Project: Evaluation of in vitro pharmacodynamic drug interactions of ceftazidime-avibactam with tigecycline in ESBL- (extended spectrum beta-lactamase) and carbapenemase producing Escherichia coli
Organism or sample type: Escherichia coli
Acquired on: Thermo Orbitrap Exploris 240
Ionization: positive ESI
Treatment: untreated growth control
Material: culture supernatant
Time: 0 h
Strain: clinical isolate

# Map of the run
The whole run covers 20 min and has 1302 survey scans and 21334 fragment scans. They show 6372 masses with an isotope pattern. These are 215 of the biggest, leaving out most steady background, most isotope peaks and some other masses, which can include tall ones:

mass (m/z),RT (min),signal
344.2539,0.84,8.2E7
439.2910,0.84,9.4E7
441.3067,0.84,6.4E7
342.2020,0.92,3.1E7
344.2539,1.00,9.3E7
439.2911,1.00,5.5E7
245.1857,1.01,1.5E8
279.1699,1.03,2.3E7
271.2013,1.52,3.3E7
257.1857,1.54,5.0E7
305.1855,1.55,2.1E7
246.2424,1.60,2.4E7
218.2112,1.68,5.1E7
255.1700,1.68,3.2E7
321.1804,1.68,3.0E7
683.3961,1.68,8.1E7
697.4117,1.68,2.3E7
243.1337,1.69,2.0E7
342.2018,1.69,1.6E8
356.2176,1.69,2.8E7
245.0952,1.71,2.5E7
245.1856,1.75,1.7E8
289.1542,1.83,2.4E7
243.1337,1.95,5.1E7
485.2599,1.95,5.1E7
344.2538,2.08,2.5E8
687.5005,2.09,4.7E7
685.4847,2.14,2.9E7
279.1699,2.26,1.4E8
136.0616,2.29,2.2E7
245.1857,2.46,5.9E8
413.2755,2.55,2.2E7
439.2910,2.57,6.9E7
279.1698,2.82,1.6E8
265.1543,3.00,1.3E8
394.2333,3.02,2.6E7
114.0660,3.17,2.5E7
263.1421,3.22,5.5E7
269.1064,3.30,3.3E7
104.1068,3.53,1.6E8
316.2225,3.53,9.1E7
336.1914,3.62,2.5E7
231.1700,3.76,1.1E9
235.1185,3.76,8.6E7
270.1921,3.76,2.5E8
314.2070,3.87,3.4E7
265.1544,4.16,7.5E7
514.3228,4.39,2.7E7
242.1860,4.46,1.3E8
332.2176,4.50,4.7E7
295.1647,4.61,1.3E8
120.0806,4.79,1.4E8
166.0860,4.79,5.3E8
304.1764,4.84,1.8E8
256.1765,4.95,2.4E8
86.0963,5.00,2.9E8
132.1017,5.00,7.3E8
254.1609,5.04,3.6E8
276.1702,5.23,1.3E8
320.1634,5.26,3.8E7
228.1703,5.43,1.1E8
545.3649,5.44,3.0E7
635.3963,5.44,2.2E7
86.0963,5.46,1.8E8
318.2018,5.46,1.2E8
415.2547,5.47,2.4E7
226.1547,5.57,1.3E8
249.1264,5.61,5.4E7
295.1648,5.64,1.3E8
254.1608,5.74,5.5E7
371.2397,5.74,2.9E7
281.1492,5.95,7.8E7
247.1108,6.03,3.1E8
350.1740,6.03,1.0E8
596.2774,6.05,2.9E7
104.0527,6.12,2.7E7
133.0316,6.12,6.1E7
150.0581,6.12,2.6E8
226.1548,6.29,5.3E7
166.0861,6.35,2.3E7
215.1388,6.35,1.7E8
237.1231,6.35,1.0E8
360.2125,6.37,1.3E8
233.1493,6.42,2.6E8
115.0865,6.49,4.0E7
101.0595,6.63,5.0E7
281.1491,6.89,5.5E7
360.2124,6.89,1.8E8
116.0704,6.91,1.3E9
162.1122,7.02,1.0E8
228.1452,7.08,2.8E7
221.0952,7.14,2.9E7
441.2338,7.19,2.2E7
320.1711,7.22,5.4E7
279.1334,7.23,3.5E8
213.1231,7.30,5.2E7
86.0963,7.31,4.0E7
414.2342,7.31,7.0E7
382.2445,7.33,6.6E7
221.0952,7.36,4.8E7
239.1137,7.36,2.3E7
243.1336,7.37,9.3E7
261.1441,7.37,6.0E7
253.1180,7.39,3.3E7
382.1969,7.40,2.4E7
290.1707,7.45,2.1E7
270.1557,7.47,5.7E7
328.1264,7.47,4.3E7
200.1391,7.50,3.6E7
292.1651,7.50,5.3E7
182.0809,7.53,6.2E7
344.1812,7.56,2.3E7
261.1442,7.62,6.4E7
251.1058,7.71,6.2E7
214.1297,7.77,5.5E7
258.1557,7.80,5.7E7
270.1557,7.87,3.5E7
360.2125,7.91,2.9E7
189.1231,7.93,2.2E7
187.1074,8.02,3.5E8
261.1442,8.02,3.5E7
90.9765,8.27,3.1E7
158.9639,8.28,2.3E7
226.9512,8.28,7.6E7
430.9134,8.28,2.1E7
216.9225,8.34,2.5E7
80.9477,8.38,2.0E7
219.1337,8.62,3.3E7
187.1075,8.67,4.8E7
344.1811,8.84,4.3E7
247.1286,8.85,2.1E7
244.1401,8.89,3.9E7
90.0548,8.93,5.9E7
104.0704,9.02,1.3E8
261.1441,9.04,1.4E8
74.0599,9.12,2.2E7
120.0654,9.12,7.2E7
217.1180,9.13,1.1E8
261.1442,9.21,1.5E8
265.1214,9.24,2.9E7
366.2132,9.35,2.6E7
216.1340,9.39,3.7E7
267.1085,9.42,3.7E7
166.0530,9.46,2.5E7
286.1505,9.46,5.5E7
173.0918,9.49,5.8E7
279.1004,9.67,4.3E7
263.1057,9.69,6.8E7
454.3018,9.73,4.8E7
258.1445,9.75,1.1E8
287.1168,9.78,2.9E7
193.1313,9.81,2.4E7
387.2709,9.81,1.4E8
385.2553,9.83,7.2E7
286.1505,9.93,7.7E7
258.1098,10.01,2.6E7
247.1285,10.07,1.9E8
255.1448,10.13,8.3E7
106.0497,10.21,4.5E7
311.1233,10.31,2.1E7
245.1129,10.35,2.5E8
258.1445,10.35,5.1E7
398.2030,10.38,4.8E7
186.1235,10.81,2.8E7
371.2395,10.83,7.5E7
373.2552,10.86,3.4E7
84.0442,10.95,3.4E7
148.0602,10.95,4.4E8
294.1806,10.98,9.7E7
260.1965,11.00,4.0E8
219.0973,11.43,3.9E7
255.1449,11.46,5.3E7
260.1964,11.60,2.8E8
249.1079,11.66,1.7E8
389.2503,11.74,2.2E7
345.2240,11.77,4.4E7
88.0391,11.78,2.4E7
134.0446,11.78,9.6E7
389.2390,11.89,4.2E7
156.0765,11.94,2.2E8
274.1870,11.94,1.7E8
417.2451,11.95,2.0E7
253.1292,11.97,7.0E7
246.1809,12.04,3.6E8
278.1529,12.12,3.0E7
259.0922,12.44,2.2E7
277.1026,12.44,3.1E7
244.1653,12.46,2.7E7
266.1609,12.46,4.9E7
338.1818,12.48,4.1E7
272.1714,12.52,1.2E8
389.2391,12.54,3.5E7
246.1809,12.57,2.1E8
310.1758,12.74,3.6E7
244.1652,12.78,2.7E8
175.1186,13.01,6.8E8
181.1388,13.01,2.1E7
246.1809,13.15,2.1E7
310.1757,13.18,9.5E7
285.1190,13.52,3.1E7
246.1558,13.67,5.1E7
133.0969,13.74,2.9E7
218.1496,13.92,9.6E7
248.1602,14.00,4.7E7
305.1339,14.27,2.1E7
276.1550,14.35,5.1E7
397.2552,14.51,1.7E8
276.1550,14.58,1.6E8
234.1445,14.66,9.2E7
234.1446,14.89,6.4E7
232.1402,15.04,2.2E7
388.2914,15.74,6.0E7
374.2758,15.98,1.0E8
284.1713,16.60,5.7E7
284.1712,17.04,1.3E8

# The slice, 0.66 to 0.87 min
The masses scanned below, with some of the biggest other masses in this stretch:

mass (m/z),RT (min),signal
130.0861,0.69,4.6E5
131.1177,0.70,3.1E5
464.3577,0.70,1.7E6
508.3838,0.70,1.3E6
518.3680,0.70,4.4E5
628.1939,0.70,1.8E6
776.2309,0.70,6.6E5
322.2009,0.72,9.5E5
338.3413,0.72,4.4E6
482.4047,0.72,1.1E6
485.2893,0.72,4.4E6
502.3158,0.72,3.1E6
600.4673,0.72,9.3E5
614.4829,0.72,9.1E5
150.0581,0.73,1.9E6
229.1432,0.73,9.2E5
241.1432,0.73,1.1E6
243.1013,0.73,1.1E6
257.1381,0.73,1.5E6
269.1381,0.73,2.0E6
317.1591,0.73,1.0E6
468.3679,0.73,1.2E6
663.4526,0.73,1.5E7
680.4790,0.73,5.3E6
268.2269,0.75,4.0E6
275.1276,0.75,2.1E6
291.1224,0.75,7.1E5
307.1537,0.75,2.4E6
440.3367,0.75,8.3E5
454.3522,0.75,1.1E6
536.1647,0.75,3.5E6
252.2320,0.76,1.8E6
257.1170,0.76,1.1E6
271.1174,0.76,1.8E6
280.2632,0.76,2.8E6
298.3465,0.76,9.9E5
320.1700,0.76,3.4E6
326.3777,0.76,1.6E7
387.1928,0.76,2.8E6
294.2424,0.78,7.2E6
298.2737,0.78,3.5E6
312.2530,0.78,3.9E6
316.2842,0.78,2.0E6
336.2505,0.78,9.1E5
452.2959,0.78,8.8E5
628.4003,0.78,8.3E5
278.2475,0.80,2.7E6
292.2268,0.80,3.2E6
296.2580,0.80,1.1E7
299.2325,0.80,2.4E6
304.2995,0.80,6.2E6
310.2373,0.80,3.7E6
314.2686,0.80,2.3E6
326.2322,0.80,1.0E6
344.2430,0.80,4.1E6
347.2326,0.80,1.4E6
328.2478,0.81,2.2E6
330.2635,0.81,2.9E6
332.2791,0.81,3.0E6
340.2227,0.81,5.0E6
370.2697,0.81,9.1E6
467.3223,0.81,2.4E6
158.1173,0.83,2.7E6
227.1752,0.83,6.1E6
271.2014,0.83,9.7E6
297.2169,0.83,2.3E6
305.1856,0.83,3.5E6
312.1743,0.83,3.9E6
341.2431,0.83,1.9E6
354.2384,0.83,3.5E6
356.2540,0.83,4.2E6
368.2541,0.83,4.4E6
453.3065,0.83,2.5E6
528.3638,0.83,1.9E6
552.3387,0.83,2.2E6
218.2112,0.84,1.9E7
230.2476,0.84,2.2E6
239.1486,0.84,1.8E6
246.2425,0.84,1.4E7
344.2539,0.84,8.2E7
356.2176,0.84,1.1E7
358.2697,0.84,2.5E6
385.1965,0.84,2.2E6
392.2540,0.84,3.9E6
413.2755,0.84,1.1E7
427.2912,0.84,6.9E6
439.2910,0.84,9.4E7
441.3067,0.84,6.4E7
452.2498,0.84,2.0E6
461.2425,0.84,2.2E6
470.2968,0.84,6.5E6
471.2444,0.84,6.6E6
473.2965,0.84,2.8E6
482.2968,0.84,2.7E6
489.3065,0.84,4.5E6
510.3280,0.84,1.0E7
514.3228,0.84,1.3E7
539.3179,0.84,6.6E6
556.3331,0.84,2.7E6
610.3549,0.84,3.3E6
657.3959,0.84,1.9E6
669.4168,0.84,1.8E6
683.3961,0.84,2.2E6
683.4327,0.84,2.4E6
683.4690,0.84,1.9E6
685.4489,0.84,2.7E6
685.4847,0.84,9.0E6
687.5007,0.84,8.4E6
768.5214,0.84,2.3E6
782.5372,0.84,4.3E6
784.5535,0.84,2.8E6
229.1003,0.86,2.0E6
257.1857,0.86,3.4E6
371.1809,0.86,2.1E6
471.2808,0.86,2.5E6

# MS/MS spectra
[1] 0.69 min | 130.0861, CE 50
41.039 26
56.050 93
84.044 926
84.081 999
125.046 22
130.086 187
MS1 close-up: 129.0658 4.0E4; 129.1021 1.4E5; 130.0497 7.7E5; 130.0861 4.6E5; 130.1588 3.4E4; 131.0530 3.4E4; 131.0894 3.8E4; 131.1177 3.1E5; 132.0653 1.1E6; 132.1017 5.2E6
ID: The ion is C6H12NO2+. Likely class: Carboxylic acids and derivatives. May be an in-source fragment.
Peak formulas, by exact mass: 56.050 C3H6N+ (loss of C3H6O2) | 84.044 C4H6NO+ (loss of C2H6O) | 84.081 C5H10N+ (loss of CH2O2) | 130.086 C6H12NO2+ precursor

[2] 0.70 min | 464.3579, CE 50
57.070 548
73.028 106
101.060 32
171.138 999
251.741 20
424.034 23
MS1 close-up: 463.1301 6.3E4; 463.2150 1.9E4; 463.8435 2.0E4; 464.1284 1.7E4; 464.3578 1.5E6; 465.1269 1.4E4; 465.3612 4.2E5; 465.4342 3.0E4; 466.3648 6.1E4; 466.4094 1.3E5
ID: Tetraethylene glycol di(2-ethylhexanoate), CCCCC(CC)C(=O)OCCOCCOCCOCCOC(=O)C(CC)CCCC; C24H46O7, [M+NH4]+. No standard was run. Likely class: Fatty Acyls.
Peak formulas, by exact mass: 57.070 C4H9+ (*CCCC) | 73.028 C3H5O2+ | 171.138 C10H19O2+ (*CCOC(=O)C(CC)CCCC)
Chance of each structure for C24H46O7 [M+NH4]+: 0.91 Tetraethylene glycol di(2-ethylhexanoate), CCCCC(CC)C(=O)OCCOCCOCCOCCOC(=O)C(CC)CCCC | 0.09 none of these

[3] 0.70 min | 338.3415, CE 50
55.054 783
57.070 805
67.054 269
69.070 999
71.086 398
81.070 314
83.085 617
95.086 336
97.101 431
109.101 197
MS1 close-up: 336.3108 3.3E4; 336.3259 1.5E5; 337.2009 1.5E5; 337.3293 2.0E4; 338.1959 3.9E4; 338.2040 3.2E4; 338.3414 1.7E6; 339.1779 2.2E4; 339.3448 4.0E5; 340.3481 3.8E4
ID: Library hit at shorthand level: FA 22:1 amide | C22H43NO | [M+H]+. Belongs to fatty acid amide.
Peak formulas, by exact mass: 55.054 C4H7+ | 57.070 C4H9+ | 67.054 C5H7+ | 69.070 C5H9+ | 71.086 C5H11+ | 81.070 C6H9+ | 83.085 C6H11+ | 95.086 C7H11+ | 97.101 C7H13+ | 109.101 C8H13+

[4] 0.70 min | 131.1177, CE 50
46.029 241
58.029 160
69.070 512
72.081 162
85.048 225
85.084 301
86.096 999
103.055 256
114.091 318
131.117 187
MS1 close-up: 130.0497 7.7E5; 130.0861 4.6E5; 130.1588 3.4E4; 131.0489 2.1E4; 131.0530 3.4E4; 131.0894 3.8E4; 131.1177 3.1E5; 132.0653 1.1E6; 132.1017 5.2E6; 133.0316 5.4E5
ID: Ion C6H15N2O+, likely [M+H]+ of C6H14N2O; structure open. Likely class: Carboxylic acids and derivatives.
Peak formulas, by exact mass: 46.029 CH4NO+ (loss of C5H11N) | 58.029 C2H4NO+ (loss of C4H11N) | 69.070 C5H9+ (loss of CH6N2O) | 72.081 C4H10N+ (loss of C2H5NO) | 86.096 C5H12N+ (loss of CH3NO) | 114.091 C6H12NO+ (loss of NH3) | 131.117 C6H15N2O+ precursor
Chance of each structure for C6H14N2O [M+H]+: 0.45 N-(5-aminopentyl)formamide, NCCCCCNC=O | 0.55 none of these

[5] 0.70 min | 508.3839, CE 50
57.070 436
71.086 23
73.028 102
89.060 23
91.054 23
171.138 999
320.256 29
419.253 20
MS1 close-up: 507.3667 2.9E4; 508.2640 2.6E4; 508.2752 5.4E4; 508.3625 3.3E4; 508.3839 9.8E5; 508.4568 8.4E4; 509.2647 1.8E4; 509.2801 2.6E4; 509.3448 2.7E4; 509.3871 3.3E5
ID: The ion is C26H54NO8+.
Peak formulas, by exact mass: 57.070 C4H9+ | 73.028 C3H5O2+ | 171.138 C10H19O2+

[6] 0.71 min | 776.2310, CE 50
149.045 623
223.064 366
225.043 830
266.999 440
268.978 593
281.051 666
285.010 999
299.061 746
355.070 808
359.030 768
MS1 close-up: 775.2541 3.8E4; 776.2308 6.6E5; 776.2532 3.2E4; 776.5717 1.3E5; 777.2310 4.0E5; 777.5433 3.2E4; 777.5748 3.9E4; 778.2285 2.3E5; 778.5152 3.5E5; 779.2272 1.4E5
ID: Fragments with one fitting formula: 149.045 C5H9O5+.

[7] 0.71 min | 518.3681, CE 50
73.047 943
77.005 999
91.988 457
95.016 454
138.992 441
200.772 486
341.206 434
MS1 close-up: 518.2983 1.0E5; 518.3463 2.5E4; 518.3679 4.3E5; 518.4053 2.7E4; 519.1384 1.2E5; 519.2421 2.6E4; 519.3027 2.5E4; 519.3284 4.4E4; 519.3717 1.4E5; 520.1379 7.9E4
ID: The ion is C27H52NO8+. A better scan would help confirm this. Some main peaks are unassigned, so the spectrum may be mixed.

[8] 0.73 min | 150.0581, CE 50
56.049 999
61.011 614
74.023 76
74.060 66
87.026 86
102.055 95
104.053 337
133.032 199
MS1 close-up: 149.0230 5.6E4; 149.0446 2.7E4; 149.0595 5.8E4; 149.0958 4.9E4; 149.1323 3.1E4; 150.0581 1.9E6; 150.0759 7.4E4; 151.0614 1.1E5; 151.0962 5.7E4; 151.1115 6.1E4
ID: Putatively Methionine (C5H11NO2S, [M+H]+): CSCCC(N)C(=O)O. (Organic acids and derivatives / Carboxylic acids and derivatives).
Peak formulas, by exact mass: 56.049 C3H6N+ (loss of C2H6O2S) | 61.011 C2H5S+ (loss of C3H7NO2) | 74.023 C2H4NO2+ (loss of C3H8S) | 74.060 C3H8NO+ (loss of C2H4OS) | 87.026 C4H7S+ (loss of CH5NO2) | 102.055 C4H8NO2+ (loss of CH4S) | 104.053 C4H10NS+ (loss of CH2O2) | 133.032 C5H9O2S+ (loss of NH3)

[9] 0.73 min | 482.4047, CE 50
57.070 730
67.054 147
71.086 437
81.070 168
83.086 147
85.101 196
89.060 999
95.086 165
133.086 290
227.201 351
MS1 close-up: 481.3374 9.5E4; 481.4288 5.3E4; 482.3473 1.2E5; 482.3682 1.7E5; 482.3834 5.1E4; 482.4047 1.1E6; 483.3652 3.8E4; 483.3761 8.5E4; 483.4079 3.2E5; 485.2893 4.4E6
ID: Ion C25H56NO7+, likely [M+NH4]+ of C25H52O7; structure open. Likely class: Organooxygen compounds.
Peak formulas, by exact mass: 57.070 C4H9+ | 67.054 C5H7+ | 71.086 C5H11+ | 81.070 C6H9+ | 83.086 C6H11+ | 85.101 C6H13+ | 95.086 C7H11+ | 227.201 C14H27O2+

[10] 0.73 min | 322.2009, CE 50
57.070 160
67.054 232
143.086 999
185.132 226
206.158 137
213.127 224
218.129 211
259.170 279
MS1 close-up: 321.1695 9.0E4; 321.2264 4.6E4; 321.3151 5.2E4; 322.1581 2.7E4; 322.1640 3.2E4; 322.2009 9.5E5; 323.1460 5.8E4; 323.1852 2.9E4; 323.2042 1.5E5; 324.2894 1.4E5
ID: Ion C18H28NO4+, likely [M+NH4]+ of C18H24O4; structure open.
Peak formulas, by exact mass: 57.070 C4H9+ | 67.054 C5H7+ | 143.086 C11H11+ | 185.132 C14H17+ | 213.127 C15H17O+ | 259.170 C17H23O2+ (loss of CH5NO2)

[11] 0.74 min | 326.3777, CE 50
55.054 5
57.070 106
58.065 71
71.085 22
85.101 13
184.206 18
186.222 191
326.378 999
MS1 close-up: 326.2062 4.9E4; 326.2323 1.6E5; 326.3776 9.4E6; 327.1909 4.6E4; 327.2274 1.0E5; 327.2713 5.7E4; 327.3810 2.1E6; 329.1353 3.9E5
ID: The ion is C22H48N+. Likely class: Organonitrogen compounds.
Peak formulas, by exact mass: 57.070 C4H9+ | 58.065 C3H8N+ | 71.085 C5H11+ | 85.101 C6H13+ | 184.206 C12H26N+ | 186.222 C12H28N+ | 326.378 C22H48N+ precursor

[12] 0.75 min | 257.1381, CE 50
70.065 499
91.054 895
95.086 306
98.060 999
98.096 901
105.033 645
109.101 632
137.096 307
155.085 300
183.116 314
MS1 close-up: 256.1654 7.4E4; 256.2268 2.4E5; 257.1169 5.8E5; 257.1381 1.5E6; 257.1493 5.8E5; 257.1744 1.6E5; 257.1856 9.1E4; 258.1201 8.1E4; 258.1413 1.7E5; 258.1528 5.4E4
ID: Mass differences fit C6H10O5 to 95.086. Fragments with one fitting formula: 137.096 C9H13O+, 109.101 C8H13+, 98.096 C6H12N+, 98.060 C5H8NO+, 95.086 C7H11+, 91.054 C7H7+, 70.065 C4H8N+. Possible markers: 91.054 (benzyl or tropylium), 70.065 (proline immonium).

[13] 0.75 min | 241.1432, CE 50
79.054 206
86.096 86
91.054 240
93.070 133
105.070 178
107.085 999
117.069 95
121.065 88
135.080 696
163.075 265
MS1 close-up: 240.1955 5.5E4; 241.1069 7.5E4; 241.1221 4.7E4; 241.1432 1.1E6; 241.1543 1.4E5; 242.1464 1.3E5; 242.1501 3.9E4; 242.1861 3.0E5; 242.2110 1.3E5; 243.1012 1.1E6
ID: Ion C13H21O4+, likely [M+H]+ of C13H20O4; structure open.
Peak formulas, by exact mass: 79.054 C6H7+ | 91.054 C7H7+ | 93.070 C7H9+ | 105.070 C8H9+ | 107.085 C8H11+ | 117.069 C9H9+ | 121.065 C8H9O+ | 135.080 C9H11O+ | 163.075 C10H11O2+
Chance of each structure for C13H20O4 [M+H]+: 0.12 CCOC(=O)C(C)=CC1C(C(=O)OC)C1(C)C | 0.06 1-O-ethyl 9-O-methyl (2E,7E)-2-methylnona-2,7-dienedioate, CCOC(=O)C(C)=CCCCC=CC(=O)OC | 0.05 CCOC(=O)C1C(C=C(C)C(=O)OC)C1(C)C | 0.04 CCOC(=O)C(C)=CC=CCC(C)C(=O)OC | 0.73 none of these

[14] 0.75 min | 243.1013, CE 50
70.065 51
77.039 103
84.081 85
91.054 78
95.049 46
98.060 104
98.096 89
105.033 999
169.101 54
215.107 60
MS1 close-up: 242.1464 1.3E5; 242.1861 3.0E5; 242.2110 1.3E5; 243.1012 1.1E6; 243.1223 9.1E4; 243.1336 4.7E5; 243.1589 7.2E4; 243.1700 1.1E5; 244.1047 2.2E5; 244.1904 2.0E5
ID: The ion is C15H15O3+.
Peak formulas, by exact mass: 77.039 C6H5+ | 91.054 C7H7+ | 95.049 C6H7O+ | 105.033 C7H5O+ | 169.101 C13H13+ (loss of C2H2O3) | 215.107 C14H15O2+ (loss of CO)

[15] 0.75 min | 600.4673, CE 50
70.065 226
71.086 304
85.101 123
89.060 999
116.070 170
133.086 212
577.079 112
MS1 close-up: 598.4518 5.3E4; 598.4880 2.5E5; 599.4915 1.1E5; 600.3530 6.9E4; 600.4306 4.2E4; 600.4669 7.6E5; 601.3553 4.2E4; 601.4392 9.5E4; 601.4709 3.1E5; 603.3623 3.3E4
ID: The ion is C30H66NO10+. Likely class: Organooxygen compounds.
Peak formulas, by exact mass: 71.086 C5H11+ | 85.101 C6H13+ | 89.060 C4H9O2+ | 133.086 C6H13O3+

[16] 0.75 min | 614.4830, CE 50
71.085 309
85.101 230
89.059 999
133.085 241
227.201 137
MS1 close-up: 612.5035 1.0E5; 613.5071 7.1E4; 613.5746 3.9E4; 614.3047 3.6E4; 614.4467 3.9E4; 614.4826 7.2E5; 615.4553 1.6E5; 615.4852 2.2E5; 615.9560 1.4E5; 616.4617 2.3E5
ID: [M+NH4]+ of C31H64O10; a weak lead is CCCCCCCCCCCCCOCCOCCOCCOCCOCCOCCOCCOCCOCCO or something close to it. Likely class: Organooxygen compounds.
Peak formulas, by exact mass: 71.085 C5H11+ | 85.101 C6H13+ | 89.059 C4H9O2+ | 133.085 C6H13O3+ | 227.201 C14H27O2+
Chance of each structure for C31H64O10 [M+NH4]+: 0.37 CCCCCCCCCCCCCOCCOCCOCCOCCOCCOCCOCCOCCOCCO | 0.63 none of these

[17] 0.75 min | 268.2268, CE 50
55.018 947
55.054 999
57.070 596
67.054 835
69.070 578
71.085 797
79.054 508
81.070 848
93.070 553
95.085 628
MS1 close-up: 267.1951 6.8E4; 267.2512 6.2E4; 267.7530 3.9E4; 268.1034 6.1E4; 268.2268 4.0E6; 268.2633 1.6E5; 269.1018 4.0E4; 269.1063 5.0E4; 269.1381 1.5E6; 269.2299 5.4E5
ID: The ion is C16H30NO2+.
Peak formulas, by exact mass: 55.018 C3H3O+ | 55.054 C4H7+ | 57.070 C4H9+ | 67.054 C5H7+ | 69.070 C5H9+ | 71.085 C5H11+ | 79.054 C6H7+ | 81.070 C6H9+ | 93.070 C7H9+ | 95.085 C7H11+

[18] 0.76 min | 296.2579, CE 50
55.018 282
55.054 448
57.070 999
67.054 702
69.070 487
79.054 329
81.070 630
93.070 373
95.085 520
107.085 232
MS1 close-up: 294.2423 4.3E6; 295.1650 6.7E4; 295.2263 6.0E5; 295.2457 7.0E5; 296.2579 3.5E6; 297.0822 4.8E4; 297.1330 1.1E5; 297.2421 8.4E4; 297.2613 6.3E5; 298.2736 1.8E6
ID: The ion is C18H34NO2+.
Peak formulas, by exact mass: 55.018 C3H3O+ | 55.054 C4H7+ | 57.070 C4H9+ | 67.054 C5H7+ | 69.070 C5H9+ | 79.054 C6H7+ | 81.070 C6H9+ | 93.070 C7H9+ | 95.085 C7H11+ | 107.085 C8H11+

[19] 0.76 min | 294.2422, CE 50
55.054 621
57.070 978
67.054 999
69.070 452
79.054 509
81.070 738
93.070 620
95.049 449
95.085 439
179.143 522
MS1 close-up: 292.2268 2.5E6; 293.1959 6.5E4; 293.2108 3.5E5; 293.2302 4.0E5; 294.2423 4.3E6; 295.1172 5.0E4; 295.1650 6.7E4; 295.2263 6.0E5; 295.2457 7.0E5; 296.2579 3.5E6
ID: The ion is C18H32NO2+.
Peak formulas, by exact mass: 55.054 C4H7+ | 57.070 C4H9+ | 67.054 C5H7+ | 69.070 C5H9+ | 79.054 C6H7+ | 81.070 C6H9+ | 93.070 C7H9+ | 95.049 C6H7O+ | 95.085 C7H11+ | 179.143 C12H19O+

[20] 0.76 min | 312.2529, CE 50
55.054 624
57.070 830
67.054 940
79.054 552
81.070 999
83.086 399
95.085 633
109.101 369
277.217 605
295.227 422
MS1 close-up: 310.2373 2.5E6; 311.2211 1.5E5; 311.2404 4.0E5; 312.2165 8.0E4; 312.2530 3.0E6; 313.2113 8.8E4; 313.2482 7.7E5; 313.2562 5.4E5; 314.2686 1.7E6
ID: The ion is C18H34NO3+.
Peak formulas, by exact mass: 55.054 C4H7+ | 57.070 C4H9+ | 67.054 C5H7+ | 79.054 C6H7+ | 81.070 C6H9+ | 83.086 C6H11+ | 95.085 C7H11+ | 109.101 C8H13+ | 295.227 C18H31O3+ (loss of NH3)

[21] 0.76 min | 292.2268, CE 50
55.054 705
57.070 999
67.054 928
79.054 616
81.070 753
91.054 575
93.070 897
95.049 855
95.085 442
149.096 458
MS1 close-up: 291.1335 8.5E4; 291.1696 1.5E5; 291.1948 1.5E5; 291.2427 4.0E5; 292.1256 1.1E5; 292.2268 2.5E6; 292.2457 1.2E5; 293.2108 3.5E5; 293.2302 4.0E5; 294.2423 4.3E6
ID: The ion is C18H30NO2+.
Peak formulas, by exact mass: 55.054 C4H7+ | 57.070 C4H9+ | 67.054 C5H7+ | 79.054 C6H7+ | 81.070 C6H9+ | 91.054 C7H7+ | 93.070 C7H9+ | 95.049 C6H7O+ | 95.085 C7H11+ | 149.096 C10H13O+

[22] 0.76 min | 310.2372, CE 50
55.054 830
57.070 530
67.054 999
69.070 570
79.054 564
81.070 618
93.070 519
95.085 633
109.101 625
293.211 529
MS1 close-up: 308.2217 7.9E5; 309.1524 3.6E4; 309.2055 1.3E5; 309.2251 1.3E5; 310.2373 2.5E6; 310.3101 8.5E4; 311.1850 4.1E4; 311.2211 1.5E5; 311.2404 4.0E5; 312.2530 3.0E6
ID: The ion is C18H32NO3+.
Peak formulas, by exact mass: 55.054 C4H7+ | 57.070 C4H9+ | 67.054 C5H7+ | 69.070 C5H9+ | 79.054 C6H7+ | 81.070 C6H9+ | 93.070 C7H9+ | 95.085 C7H11+ | 109.101 C8H13+ | 293.211 C18H29O3+ (loss of NH3)

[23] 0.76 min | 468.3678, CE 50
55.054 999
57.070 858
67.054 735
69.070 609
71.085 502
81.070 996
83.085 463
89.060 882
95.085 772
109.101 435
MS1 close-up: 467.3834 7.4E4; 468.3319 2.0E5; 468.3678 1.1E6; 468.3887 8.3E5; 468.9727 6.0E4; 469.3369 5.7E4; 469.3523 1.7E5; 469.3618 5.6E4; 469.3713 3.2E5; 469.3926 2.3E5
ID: The ion is C27H50NO5+.
Peak formulas, by exact mass: 55.054 C4H7+ | 57.070 C4H9+ | 67.054 C5H7+ | 69.070 C5H9+ | 71.085 C5H11+ | 81.070 C6H9+ | 83.085 C6H11+ | 95.085 C7H11+ | 109.101 C8H13+

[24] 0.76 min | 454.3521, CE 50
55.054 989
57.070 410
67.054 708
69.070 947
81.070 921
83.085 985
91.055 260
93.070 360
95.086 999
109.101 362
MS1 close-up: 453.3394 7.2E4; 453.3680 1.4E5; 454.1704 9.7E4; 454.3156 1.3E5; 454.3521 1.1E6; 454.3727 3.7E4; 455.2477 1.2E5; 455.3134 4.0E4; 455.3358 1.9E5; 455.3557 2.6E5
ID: The ion is C26H48NO5+.
Peak formulas, by exact mass: 55.054 C4H7+ | 57.070 C4H9+ | 67.054 C5H7+ | 69.070 C5H9+ | 81.070 C6H9+ | 83.085 C6H11+ | 91.055 C7H7+ | 93.070 C7H9+ | 95.086 C7H11+ | 109.101 C8H13+

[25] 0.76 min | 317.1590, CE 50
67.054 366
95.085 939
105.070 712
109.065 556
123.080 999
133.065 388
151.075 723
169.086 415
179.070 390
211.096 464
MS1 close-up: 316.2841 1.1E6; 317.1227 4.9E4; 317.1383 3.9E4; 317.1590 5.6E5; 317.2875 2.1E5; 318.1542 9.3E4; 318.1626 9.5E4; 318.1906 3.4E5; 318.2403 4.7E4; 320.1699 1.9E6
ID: Ion C15H25O7+, likely [M+H]+ of C15H24O7; structure open.
Peak formulas, by exact mass: 67.054 C5H7+ | 95.085 C7H11+ | 105.070 C8H9+ | 109.065 C7H9O+ | 123.080 C8H11O+ | 133.065 C9H9O+ | 151.075 C9H11O2+ | 169.086 C9H13O3+ | 211.096 C11H15O4+

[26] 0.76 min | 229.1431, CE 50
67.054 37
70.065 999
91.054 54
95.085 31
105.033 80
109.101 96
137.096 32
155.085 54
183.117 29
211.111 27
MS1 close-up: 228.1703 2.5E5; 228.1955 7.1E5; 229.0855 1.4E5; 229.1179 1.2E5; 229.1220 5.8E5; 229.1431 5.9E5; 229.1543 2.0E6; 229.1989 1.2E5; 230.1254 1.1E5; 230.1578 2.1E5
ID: Fragments with one fitting formula: 109.101 C8H13+, 70.065 C4H8N+. Possible markers: 70.065 (proline immonium). The spectrum may be mixed.

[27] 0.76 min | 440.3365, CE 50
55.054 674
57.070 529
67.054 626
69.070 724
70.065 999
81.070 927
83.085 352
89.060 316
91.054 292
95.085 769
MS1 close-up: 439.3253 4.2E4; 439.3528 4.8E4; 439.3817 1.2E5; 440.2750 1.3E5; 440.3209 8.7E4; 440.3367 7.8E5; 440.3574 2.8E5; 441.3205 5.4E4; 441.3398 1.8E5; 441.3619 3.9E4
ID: The ion is C25H46NO5+.
Peak formulas, by exact mass: 55.054 C4H7+ | 57.070 C4H9+ | 67.054 C5H7+ | 69.070 C5H9+ | 70.065 C4H8N+ | 81.070 C6H9+ | 83.085 C6H11+ | 91.054 C7H7+ | 95.085 C7H11+

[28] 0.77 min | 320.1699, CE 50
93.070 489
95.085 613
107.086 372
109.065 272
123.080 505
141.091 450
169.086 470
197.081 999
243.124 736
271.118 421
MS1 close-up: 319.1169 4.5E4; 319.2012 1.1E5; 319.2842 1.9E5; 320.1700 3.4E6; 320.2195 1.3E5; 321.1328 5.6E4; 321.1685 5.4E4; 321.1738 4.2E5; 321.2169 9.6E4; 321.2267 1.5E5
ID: Best ion formula, uncertain: C14H26NO7+.
Peak formulas, by exact mass: 93.070 C7H9+ | 95.085 C7H11+ | 107.086 C8H11+ | 109.065 C7H9O+ | 123.080 C8H11O+ | 141.091 C8H13O2+ | 169.086 C9H13O3+

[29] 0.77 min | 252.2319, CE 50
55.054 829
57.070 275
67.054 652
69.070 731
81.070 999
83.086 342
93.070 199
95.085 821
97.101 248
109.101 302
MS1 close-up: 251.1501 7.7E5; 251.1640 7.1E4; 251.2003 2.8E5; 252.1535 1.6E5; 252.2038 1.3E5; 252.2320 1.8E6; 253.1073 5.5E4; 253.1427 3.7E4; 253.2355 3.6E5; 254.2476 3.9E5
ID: The ion is C16H30NO+. Likely class: Fatty Acyls.
Peak formulas, by exact mass: 55.054 C4H7+ | 57.070 C4H9+ | 67.054 C5H7+ | 69.070 C5H9+ | 81.070 C6H9+ | 83.086 C6H11+ | 93.070 C7H9+ | 95.085 C7H11+ | 97.101 C7H13+ | 109.101 C8H13+

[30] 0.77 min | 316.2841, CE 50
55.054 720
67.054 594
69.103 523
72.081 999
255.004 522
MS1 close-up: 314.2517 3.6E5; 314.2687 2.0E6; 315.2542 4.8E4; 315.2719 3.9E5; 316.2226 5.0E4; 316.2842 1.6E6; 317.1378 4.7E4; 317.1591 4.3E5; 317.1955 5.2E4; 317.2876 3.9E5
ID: The ion is C18H38NO3+.
Peak formulas, by exact mass: 55.054 C4H7+ | 67.054 C5H7+ | 72.081 C4H10N+

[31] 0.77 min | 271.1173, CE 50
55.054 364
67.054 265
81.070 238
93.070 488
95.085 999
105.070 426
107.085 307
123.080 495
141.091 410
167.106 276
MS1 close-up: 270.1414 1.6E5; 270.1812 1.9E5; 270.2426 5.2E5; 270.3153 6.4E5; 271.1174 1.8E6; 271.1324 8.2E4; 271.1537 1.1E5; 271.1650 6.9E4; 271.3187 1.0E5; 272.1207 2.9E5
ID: Ion C13H19O6+, likely [M+H]+ of C13H18O6; structure open.
Peak formulas, by exact mass: 55.054 C4H7+ | 67.054 C5H7+ | 81.070 C6H9+ | 93.070 C7H9+ | 95.085 C7H11+ | 105.070 C8H9+ | 107.085 C8H11+ | 123.080 C8H11O+ | 141.091 C8H13O2+ | 167.106 C10H15O2+

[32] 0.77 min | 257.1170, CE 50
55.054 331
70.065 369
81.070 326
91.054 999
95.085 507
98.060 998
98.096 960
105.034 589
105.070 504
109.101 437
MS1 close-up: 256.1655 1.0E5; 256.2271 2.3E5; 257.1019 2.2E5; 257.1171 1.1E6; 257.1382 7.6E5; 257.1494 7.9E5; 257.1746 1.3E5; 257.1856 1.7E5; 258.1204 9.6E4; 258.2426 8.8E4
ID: Fragments with one fitting formula: 109.101 C8H13+, 105.070 C8H9+, 98.096 C6H12N+, 98.060 C5H8NO+, 95.085 C7H11+, 91.054 C7H7+, 81.070 C6H9+, 70.065 C4H8N+, 55.054 C4H7+. Possible markers: 91.054 (benzyl or tropylium), 70.065 (proline immonium). The spectrum may be mixed.

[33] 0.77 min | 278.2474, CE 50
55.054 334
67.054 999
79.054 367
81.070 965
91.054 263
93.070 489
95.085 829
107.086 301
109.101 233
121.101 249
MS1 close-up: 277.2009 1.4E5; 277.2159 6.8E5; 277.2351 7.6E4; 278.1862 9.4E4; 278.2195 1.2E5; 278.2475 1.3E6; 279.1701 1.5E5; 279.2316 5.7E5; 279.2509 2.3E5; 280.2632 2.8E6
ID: Elutes with scan 18, and together they fit one molecule, C18H33NO2, as [M+H]+ there and [M+H-H2O]+ here. That would make the ion C18H32NO+.
Peak formulas, by exact mass: 55.054 C4H7+ | 67.054 C5H7+ | 79.054 C6H7+ | 81.070 C6H9+ | 91.054 C7H7+ | 93.070 C7H9+ | 95.085 C7H11+ | 107.086 C8H11+ | 109.101 C8H13+ | 121.101 C9H13+

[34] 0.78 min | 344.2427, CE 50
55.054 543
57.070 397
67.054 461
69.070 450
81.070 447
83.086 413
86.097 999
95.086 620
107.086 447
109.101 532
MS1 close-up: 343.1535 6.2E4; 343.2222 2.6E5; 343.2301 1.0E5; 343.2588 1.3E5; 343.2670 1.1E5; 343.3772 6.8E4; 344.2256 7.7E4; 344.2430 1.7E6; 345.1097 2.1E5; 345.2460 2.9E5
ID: Ion C18H34NO5+, likely [M+H]+ of C18H33NO5; structure open.
Peak formulas, by exact mass: 55.054 C4H7+ | 57.070 C4H9+ | 67.054 C5H7+ | 69.070 C5H9+ | 81.070 C6H9+ | 83.086 C6H11+ | 86.097 C5H12N+ | 95.086 C7H11+ | 107.086 C8H11+ | 109.101 C8H13+

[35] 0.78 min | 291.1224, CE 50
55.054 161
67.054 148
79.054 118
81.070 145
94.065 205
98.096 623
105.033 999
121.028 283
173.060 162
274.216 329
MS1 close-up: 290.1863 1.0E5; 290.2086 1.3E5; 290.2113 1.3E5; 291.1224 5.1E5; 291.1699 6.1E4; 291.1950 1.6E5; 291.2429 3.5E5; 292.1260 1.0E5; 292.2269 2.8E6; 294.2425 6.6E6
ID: Fragments with one fitting formula: 98.096 C6H12N+, 94.065 C6H8N+, 81.070 C6H9+, 79.054 C6H7+, 67.054 C5H7+, 55.054 C4H7+. The spectrum may be mixed.

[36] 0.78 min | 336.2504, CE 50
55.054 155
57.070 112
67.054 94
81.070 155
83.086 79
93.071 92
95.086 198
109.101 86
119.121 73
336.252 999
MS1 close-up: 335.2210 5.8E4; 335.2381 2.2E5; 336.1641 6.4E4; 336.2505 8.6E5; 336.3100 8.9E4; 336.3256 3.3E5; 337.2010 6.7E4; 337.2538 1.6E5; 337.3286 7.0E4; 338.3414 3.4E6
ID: The ion is C18H35NNaO3+. Another ion of the same compound would help confirm this.
Peak formulas, by exact mass: 55.054 C4H7+ | 57.070 C4H9+ | 67.054 C5H7+ | 81.070 C6H9+ | 83.086 C6H11+ | 93.071 C7H9+ | 95.086 C7H11+ | 109.101 C8H13+ | 336.252 C18H35NNaO3+ precursor

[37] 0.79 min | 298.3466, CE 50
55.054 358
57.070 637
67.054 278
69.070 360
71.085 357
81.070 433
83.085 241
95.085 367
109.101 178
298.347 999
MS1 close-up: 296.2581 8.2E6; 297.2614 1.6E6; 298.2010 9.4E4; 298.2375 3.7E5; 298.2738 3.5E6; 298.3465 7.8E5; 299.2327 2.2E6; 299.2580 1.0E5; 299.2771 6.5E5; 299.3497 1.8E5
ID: The ion is C20H44N+. Likely class: Organonitrogen compounds.
Peak formulas, by exact mass: 55.054 C4H7+ | 57.070 C4H9+ | 69.070 C5H9+ | 71.085 C5H11+ | 83.085 C6H11+ | 298.347 C20H44N+ precursor

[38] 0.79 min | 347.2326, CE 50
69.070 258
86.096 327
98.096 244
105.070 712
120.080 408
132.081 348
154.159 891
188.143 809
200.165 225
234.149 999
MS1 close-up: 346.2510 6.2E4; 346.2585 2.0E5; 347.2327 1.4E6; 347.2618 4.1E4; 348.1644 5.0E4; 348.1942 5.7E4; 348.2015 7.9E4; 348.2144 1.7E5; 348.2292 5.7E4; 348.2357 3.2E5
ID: The ion is C20H31N2O3+. Likely class: Carboxylic acids and derivatives.
Peak formulas, by exact mass: 69.070 C5H9+ | 86.096 C5H12N+ | 98.096 C6H12N+ | 105.070 C8H9+ | 120.080 C8H10N+ | 132.081 C9H10N+ | 154.159 C10H20N+ | 188.143 C13H18N+ | 200.165 C11H22NO2+ | 234.149 C14H20NO2+

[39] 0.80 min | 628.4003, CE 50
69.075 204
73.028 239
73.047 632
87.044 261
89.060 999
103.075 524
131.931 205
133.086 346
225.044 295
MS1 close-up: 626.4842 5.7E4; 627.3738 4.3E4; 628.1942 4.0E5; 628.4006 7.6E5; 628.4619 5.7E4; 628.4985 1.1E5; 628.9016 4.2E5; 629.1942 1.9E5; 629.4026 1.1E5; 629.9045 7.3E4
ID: Fragments with one fitting formula: 133.086 C6H13O3+, 103.075 C5H11O2+, 89.060 C4H9O2+, 87.044 C4H7O2+, 73.028 C3H5O2+. Possible markers: 133.086 (polyethylene glycol unit), 89.060 (polyethylene glycol unit).

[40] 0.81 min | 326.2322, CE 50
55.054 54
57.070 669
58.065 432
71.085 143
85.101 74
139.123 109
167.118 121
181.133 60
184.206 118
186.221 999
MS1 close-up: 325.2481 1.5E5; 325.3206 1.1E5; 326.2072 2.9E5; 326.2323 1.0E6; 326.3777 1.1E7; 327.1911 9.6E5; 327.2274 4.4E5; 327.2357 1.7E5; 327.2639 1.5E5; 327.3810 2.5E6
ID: Best ion formula, uncertain: C18H32NO4+. The spectrum may be mixed.
Peak formulas, by exact mass: 55.054 C4H7+ | 57.070 C4H9+ | 58.065 C3H8N+ | 71.085 C5H11+ | 85.101 C6H13+ | 184.206 C12H26N+ | 186.221 C12H28N+

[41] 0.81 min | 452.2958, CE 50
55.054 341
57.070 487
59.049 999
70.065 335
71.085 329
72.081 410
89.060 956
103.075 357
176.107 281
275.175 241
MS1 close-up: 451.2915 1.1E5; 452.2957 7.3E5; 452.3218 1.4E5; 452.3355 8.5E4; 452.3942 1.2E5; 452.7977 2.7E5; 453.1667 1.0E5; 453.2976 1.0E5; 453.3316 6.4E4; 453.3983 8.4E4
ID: Formula candidates: C20H42N3O8+, score 0.12. Fragments with one fitting formula: 103.075 C5H11O2+, 89.060 C4H9O2+, 72.081 C4H10N+, 71.085 C5H11+, 70.065 C4H8N+, 59.049 C3H7O+, 57.070 C4H9+, 55.054 C4H7+. Possible markers: 89.060 (polyethylene glycol unit), 70.065 (proline immonium).

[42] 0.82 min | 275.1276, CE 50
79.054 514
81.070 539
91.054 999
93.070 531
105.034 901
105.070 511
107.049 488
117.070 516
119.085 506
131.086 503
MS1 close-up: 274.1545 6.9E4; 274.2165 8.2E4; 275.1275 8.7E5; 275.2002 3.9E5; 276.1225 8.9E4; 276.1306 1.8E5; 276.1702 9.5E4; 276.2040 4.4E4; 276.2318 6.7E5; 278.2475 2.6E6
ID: Fragments with one fitting formula: 119.085 C9H11+, 117.070 C9H9+, 107.049 C7H7O+, 105.070 C8H9+, 93.070 C7H9+, 91.054 C7H7+, 81.070 C6H9+, 79.054 C6H7+. Possible markers: 91.054 (benzyl or tropylium).

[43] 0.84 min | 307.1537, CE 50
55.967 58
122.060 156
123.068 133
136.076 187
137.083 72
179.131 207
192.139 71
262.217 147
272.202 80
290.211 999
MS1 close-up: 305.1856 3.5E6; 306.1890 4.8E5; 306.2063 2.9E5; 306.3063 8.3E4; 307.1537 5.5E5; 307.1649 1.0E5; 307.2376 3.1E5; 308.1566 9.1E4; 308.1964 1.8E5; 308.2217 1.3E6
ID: The ion is C17H23O5+. A better scan would help confirm this. Some main peaks are unassigned, so the spectrum may be mixed. The spectrum may be mixed.

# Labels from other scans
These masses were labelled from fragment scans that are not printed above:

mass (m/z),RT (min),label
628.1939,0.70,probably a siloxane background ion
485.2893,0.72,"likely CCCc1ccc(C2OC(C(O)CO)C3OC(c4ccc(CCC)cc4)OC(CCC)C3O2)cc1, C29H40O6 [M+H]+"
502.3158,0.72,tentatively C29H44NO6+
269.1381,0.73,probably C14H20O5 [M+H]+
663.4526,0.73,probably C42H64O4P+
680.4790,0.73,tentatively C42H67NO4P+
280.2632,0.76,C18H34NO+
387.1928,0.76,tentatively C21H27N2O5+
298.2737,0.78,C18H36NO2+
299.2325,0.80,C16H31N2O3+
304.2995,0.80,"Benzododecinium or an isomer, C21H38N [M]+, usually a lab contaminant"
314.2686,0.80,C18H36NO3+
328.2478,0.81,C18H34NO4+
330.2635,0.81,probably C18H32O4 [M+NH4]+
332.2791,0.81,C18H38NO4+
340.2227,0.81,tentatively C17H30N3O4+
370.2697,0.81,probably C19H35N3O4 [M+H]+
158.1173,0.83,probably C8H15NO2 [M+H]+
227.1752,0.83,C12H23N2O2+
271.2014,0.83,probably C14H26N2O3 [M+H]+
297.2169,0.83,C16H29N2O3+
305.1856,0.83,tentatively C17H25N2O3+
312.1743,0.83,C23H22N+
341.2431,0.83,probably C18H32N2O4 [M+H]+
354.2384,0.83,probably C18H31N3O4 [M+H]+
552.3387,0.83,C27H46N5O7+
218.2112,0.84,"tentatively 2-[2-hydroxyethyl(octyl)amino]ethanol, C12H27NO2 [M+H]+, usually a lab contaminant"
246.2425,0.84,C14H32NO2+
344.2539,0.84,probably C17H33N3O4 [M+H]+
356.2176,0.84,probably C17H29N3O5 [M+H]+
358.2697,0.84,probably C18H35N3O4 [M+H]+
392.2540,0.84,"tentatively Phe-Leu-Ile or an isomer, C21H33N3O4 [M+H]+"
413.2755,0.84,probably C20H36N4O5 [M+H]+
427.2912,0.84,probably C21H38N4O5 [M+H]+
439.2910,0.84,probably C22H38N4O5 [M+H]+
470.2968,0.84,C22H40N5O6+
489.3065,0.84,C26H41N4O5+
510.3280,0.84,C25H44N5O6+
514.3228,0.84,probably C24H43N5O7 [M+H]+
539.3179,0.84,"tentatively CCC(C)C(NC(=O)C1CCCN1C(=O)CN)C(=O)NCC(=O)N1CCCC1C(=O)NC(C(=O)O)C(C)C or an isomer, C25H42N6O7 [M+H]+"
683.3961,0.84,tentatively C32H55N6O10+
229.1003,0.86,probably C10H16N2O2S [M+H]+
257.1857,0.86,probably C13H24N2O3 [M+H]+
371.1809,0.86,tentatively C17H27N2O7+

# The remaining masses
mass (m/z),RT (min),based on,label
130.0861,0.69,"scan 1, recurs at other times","C6H12NO2+ (perhaps background, or a peak's tail)"
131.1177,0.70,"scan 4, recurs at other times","probably C6H14N2O [M+H]+ (perhaps background, or a peak's tail)"
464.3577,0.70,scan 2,"Tetraethylene glycol di(2-ethylhexanoate), C24H46O7 [M+NH4]+, usually a lab contaminant"
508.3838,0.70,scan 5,C26H54NO8+
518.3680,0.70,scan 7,probably C27H52NO8+ (the spectrum may be mixed)
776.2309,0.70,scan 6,unknown
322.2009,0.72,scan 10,probably C18H24O4 [M+NH4]+
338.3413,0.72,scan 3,"putatively FA 22:1 amide, C22H43NO [M+H]+, usually a lab contaminant"
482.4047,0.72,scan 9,probably C25H52O7 [M+NH4]+
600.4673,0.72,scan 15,C30H66NO10+
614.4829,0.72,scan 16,"tentatively CCCCCCCCCCCCCOCCOCCOCCOCCOCCOCCOCCOCCOCCO or an isomer, C31H64O10 [M+NH4]+, usually a lab contaminant"
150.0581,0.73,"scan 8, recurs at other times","putatively Methionine, C5H11NO2S [M+H]+ (perhaps background, or a peak's tail)"
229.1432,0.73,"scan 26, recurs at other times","unknown (perhaps background, or a peak's tail)"
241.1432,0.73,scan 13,probably C13H20O4 [M+H]+
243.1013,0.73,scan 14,C15H15O3+
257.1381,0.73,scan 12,unknown
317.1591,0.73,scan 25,probably C15H24O7 [M+H]+
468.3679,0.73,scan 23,C27H50NO5+
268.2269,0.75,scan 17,C16H30NO2+
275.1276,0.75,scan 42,unknown
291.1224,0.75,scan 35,unknown
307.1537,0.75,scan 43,probably C17H23O5+ (the spectrum may be mixed)
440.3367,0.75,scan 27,C25H46NO5+
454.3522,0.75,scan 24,C26H48NO5+
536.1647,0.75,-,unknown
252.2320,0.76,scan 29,C16H30NO+
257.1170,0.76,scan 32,unknown
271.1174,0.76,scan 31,probably C13H18O6 [M+H]+
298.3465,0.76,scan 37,C20H44N+
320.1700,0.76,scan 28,tentatively C14H26NO7+
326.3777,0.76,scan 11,C22H48N+
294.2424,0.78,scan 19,C18H32NO2+
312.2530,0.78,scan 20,C18H34NO3+
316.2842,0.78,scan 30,C18H38NO3+
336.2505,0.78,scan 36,probably C18H35NNaO3+
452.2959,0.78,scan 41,unknown
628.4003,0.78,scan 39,unknown
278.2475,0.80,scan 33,C18H32NO+
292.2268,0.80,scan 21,C18H30NO2+
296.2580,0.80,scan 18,C18H34NO2+
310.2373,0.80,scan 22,C18H32NO3+
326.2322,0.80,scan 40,tentatively C18H32NO4+ (the spectrum may be mixed)
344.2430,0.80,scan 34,probably C18H33NO5 [M+H]+
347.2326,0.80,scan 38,C20H31N2O3+
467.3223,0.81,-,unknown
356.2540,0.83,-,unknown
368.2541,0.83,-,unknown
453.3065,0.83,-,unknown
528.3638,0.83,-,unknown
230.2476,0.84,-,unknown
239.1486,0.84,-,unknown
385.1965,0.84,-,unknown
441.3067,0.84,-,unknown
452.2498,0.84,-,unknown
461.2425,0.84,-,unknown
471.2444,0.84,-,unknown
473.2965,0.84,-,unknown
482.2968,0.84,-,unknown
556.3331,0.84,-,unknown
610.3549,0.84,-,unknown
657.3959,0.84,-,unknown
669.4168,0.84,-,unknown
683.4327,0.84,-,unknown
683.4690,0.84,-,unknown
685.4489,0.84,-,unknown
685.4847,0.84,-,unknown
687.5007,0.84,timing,probably [2M+H]+ of the molecule that gives 344.2539 (C17H33N3O4)
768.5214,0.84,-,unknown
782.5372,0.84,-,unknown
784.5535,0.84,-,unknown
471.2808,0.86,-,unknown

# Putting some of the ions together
- At 0.84 min, 2 masses probably come from one molecule, C17H33N3O4: 344.2539 [M+H]+ and 687.5007 [2M+H]+.